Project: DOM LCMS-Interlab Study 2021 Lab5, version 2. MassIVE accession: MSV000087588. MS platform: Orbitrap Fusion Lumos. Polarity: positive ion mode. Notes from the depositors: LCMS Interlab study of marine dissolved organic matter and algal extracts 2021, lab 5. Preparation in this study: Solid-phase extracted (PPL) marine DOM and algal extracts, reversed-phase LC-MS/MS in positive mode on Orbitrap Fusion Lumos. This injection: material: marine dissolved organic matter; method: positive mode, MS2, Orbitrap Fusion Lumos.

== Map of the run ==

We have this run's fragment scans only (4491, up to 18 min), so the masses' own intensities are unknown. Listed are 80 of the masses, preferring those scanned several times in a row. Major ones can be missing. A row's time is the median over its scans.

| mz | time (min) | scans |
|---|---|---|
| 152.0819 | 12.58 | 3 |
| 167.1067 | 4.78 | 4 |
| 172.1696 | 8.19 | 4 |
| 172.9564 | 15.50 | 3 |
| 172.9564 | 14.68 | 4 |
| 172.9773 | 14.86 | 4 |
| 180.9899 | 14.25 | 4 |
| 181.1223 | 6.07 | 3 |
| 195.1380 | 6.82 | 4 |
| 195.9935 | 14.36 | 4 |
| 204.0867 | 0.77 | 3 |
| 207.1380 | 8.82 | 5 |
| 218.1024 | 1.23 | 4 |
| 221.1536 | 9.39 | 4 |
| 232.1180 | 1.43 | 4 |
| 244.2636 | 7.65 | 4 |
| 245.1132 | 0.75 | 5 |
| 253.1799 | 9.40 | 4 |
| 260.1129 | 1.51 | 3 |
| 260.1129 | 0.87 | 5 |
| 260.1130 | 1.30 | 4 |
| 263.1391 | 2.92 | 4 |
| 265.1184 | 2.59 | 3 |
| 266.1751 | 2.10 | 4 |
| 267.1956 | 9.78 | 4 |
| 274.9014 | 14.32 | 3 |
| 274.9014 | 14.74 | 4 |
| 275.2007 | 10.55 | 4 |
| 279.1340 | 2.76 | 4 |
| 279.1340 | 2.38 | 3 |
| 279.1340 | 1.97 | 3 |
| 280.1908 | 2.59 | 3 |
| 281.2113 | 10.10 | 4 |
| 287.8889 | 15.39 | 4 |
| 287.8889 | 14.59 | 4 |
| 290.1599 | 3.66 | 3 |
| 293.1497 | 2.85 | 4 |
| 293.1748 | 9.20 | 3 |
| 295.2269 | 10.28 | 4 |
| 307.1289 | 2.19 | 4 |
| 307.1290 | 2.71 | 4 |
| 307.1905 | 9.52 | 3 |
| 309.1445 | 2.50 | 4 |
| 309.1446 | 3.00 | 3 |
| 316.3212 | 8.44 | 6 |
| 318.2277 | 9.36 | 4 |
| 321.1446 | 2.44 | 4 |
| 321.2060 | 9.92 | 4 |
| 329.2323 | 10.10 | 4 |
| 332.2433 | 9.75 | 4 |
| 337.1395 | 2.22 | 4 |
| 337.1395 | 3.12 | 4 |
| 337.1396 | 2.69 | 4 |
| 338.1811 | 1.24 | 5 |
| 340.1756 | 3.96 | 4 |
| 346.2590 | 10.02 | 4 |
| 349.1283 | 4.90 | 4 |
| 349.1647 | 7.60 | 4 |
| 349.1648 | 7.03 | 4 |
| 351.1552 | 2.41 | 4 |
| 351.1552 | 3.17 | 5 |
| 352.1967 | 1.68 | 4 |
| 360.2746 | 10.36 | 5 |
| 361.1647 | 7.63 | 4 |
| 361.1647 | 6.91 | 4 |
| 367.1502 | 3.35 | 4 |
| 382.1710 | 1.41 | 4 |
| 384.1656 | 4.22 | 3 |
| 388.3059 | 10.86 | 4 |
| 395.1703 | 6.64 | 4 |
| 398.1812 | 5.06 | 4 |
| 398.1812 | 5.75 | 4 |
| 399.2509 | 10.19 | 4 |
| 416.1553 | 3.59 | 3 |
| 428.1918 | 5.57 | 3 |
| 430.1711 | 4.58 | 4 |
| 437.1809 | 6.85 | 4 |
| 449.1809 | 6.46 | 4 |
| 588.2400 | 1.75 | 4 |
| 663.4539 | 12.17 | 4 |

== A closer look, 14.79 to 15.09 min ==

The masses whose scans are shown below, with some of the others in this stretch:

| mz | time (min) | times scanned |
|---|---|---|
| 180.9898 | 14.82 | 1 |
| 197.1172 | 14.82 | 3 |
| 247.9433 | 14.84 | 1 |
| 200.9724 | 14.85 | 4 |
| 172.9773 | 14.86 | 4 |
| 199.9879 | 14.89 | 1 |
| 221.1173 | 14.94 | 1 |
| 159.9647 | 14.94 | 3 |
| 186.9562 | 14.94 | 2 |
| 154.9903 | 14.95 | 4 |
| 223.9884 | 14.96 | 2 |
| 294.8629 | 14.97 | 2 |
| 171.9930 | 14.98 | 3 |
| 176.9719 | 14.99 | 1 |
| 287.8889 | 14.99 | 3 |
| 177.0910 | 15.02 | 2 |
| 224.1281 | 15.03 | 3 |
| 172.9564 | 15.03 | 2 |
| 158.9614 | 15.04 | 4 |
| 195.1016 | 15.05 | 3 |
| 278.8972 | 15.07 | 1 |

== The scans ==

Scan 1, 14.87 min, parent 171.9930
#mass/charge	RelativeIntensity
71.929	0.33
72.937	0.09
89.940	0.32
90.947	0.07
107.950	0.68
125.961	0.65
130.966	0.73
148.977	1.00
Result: Likely inorganic or metal-containing ion.

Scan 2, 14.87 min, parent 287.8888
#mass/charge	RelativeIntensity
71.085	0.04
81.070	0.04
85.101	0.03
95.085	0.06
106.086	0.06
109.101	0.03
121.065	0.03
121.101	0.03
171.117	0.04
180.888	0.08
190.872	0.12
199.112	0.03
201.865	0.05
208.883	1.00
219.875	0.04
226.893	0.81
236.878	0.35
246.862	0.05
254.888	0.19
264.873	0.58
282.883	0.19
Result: Likely inorganic or metal-containing ion.

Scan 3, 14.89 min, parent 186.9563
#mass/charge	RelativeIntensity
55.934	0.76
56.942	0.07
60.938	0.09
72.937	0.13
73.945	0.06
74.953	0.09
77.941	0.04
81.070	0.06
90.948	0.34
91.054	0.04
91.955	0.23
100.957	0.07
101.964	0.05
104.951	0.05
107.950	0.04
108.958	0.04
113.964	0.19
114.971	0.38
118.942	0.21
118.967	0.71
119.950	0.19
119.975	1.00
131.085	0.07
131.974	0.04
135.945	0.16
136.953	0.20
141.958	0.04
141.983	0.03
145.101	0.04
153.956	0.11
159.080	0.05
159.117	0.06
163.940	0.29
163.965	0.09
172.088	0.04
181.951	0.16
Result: Likely inorganic or metal-containing ion.

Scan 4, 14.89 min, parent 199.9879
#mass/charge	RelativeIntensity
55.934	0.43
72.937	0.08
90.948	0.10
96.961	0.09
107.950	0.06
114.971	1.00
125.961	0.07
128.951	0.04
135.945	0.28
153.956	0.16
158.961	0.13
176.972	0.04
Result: Likely inorganic or metal-containing ion.

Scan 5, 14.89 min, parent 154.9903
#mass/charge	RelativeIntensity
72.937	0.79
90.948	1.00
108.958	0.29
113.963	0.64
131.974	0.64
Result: Likely inorganic or metal-containing ion.

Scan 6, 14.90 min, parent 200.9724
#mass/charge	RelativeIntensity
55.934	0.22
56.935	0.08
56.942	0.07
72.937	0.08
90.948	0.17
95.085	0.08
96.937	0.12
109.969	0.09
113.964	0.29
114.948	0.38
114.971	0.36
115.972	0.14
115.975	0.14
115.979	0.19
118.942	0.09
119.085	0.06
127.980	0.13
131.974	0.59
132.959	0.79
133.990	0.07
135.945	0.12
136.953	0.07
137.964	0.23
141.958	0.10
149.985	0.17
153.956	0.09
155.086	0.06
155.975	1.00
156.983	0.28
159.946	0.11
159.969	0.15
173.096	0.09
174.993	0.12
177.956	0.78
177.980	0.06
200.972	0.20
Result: Likely inorganic or metal-containing ion.

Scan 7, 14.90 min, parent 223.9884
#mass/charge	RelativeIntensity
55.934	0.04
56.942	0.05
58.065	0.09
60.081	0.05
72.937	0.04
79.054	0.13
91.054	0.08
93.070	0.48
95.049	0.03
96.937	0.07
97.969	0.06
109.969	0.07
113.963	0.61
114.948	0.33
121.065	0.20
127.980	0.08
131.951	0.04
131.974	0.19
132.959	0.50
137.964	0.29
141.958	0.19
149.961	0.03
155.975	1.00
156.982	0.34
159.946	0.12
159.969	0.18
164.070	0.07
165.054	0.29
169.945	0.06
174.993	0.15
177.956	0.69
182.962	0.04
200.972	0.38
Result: Likely inorganic or metal-containing ion.

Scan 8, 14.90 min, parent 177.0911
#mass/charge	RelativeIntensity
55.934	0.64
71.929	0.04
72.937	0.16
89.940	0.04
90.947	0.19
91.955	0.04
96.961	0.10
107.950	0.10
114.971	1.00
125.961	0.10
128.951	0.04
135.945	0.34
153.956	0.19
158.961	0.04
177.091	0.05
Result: The ion is C11H13O2+. This ion alone may not settle the call. Some main peaks are unassigned, so the spectrum may be mixed.

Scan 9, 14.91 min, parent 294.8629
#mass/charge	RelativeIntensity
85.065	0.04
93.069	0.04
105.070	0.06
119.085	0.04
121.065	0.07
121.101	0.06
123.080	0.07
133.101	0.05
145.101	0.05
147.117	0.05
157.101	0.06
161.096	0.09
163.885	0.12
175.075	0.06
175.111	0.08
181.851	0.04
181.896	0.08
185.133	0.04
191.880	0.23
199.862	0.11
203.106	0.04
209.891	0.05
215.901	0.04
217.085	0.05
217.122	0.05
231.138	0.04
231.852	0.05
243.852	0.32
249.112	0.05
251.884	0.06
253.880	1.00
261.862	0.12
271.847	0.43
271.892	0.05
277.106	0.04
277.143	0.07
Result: Likely inorganic or metal-containing ion. This scan alone may not settle the call.

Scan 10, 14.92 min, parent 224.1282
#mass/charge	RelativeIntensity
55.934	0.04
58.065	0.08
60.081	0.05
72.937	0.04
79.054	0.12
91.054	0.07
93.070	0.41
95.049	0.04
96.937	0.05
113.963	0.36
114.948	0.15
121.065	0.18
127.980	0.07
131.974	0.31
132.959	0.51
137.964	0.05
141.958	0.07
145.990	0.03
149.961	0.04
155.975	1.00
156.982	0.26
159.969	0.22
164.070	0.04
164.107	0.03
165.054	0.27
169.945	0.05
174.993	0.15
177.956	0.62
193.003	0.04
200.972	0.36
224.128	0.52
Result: Ion formula probably C12H18NO3+. Some main peaks are unassigned, so the spectrum may be mixed.

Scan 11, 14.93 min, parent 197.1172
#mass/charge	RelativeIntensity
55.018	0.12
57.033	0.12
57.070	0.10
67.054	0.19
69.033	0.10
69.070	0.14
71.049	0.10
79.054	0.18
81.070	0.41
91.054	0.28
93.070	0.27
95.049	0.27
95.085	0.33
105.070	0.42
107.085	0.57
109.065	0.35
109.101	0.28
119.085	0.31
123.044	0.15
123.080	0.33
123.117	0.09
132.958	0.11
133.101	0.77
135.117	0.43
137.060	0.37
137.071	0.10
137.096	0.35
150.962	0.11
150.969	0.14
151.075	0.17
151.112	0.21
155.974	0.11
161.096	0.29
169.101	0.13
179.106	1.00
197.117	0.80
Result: [M+H]+ of C11H16O3; best candidate, uncertain: Loliolide, CC1(C)CC(O)CC2(C)OC(=O)C=C12. Likely class: Benzofurans.
Chance of each structure for C11H16O3 [M+H]+:
Loliolide, CC1(C)CC(O)CC2(C)OC(=O)C=C12 (0.65)
none of these (0.35)
Fragment ions:
m/z 55.018 C3H3O+
m/z 57.033 C3H5O+
m/z 57.070 C4H9+
m/z 67.054 C5H7+
m/z 69.033 C4H5O+
m/z 69.070 C5H9+
m/z 71.049 C4H7O+
m/z 79.054 C6H7+
m/z 81.070 C6H9+
m/z 91.054 C7H7+
m/z 93.070 C7H9+
m/z 95.049 C6H7O+
m/z 95.085 C7H11+
m/z 105.070 C8H9+ (C3H8O3 lost)
m/z 107.085 C8H11+ (C3H6O3 lost)
m/z 109.065 C7H9O+ (C4H8O2 lost)
m/z 109.101 C8H13+ (C3H4O3 lost)
m/z 119.085 C9H11+ (C2H6O3 lost)
m/z 123.044 C7H7O2+ (C4H10O lost)
m/z 123.080 C8H11O+ (C3H6O2 lost)
m/z 123.117 C9H15+ (C2H2O3 lost)
m/z 133.101 C10H13+ (CH2O2 + H2O lost)
m/z 135.117 C10H15+ (CH2O3 lost)
m/z 137.060 C8H9O2+ (C3H8O lost)
m/z 137.096 C9H13O+ (C2H4O2 lost)
m/z 151.075 C9H11O2+ (C2H6O lost)
m/z 151.112 C10H15O+ (CH2O2 lost)
m/z 161.096 C11H13O+ (2 H2O lost)
m/z 179.106 C11H15O2+ (H2O lost)
m/z 197.117 C11H17O3+ precursor

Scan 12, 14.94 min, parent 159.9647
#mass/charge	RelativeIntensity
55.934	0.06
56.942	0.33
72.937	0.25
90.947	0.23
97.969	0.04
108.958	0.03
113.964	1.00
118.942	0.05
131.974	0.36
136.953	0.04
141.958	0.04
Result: Likely inorganic or metal-containing ion.

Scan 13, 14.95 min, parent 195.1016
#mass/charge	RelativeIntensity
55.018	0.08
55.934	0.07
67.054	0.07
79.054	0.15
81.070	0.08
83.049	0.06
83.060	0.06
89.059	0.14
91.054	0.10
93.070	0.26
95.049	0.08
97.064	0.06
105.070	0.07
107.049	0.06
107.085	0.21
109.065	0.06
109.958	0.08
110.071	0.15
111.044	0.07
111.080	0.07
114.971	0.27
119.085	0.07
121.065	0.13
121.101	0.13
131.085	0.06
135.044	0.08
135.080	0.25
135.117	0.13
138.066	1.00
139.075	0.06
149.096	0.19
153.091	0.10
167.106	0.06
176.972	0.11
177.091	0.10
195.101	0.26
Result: C11H15O3+; most likely C11H14O3 as [M+H]+. No structure assigned.
Fragment ions:
m/z 55.018 C3H3O+
m/z 67.054 C5H7+
m/z 79.054 C6H7+
m/z 81.070 C6H9+
m/z 83.049 C5H7O+
m/z 91.054 C7H7+
m/z 93.070 C7H9+
m/z 95.049 C6H7O+
m/z 97.064 C6H9O+ (C5H6O2 lost)
m/z 105.070 C8H9+ (C3H6O3 lost)
m/z 107.049 C7H7O+ (C4H8O2 lost)
m/z 107.085 C8H11+ (C3H4O3 lost)
m/z 109.065 C7H9O+ (C4H6O2 lost)
m/z 111.044 C6H7O2+ (C5H8O lost)
m/z 111.080 C7H11O+ (C4H4O2 lost)
m/z 119.085 C9H11+ (C2H4O3 lost)
m/z 121.065 C8H9O+ (C3H6O2 lost)
m/z 121.101 C9H13+ (C2H2O3 lost)
m/z 131.085 C10H11+ (CH2O2 + H2O lost)
m/z 135.044 C8H7O2+ (C3H8O lost)
m/z 135.080 C9H11O+ (C2H4O2 lost)
m/z 139.075 C8H11O2+ (C3H4O lost)
m/z 149.096 C10H13O+ (CH2O2 lost)
m/z 153.091 C9H13O2+ (C2H2O lost)
m/z 167.106 C10H15O2+ (CO lost)
m/z 177.091 C11H13O2+ (H2O lost)
m/z 195.101 C11H15O3+ precursor

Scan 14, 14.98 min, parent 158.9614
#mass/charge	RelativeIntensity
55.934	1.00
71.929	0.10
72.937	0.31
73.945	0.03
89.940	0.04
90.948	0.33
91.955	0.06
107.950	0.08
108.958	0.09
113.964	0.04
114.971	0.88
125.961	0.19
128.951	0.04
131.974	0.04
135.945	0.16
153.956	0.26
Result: Likely salt cluster ion.

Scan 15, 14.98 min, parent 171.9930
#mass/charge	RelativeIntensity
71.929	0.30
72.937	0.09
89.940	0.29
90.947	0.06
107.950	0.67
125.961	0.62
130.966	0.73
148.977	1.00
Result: Likely inorganic or metal-containing ion.

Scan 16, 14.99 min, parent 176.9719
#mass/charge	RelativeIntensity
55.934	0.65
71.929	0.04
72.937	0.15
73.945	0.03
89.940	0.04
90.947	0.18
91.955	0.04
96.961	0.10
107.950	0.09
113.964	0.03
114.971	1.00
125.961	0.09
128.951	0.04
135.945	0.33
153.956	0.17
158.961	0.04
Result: Likely inorganic or metal-containing ion.

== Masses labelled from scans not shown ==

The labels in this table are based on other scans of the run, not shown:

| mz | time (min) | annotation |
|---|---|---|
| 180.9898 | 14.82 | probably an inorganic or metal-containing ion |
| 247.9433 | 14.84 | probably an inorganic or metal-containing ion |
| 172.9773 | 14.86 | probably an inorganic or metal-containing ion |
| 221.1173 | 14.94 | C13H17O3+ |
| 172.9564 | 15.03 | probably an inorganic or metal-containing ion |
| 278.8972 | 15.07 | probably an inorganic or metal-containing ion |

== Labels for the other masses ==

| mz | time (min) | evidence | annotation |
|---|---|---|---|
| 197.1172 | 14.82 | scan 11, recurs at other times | tentatively Loliolide, C11H16O3 [M+H]+ (perhaps background, or a peak's tail) |
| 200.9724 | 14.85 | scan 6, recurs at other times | probably an inorganic or metal-containing ion (perhaps background, or a peak's tail) |
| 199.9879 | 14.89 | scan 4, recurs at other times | probably an inorganic or metal-containing ion (perhaps background, or a peak's tail) |
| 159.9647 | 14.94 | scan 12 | probably an inorganic or metal-containing ion |
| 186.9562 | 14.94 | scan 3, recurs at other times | probably an inorganic or metal-containing ion (perhaps background, or a peak's tail) |
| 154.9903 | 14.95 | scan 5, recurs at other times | probably an inorganic or metal-containing ion (perhaps background, or a peak's tail) |
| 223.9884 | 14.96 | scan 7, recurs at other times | probably an inorganic or metal-containing ion (perhaps background, or a peak's tail) |
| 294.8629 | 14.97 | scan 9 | probably an inorganic or metal-containing ion |
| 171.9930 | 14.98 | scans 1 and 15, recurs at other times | probably an inorganic or metal-containing ion (perhaps background, or a peak's tail) |
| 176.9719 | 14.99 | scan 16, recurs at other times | probably an inorganic or metal-containing ion (perhaps background, or a peak's tail) |
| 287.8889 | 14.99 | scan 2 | probably an inorganic or metal-containing ion |
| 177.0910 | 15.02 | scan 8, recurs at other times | probably C11H13O2+ (the spectrum may be mixed) (perhaps background, or a peak's tail) |
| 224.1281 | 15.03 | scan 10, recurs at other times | tentatively C12H18NO3+ (the spectrum may be mixed) (perhaps background, or a peak's tail) |
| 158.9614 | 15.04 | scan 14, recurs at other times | probably a salt cluster ion (perhaps background, or a peak's tail) |
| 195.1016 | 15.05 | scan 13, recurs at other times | probably C11H14O3 [M+H]+ (perhaps background, or a peak's tail) |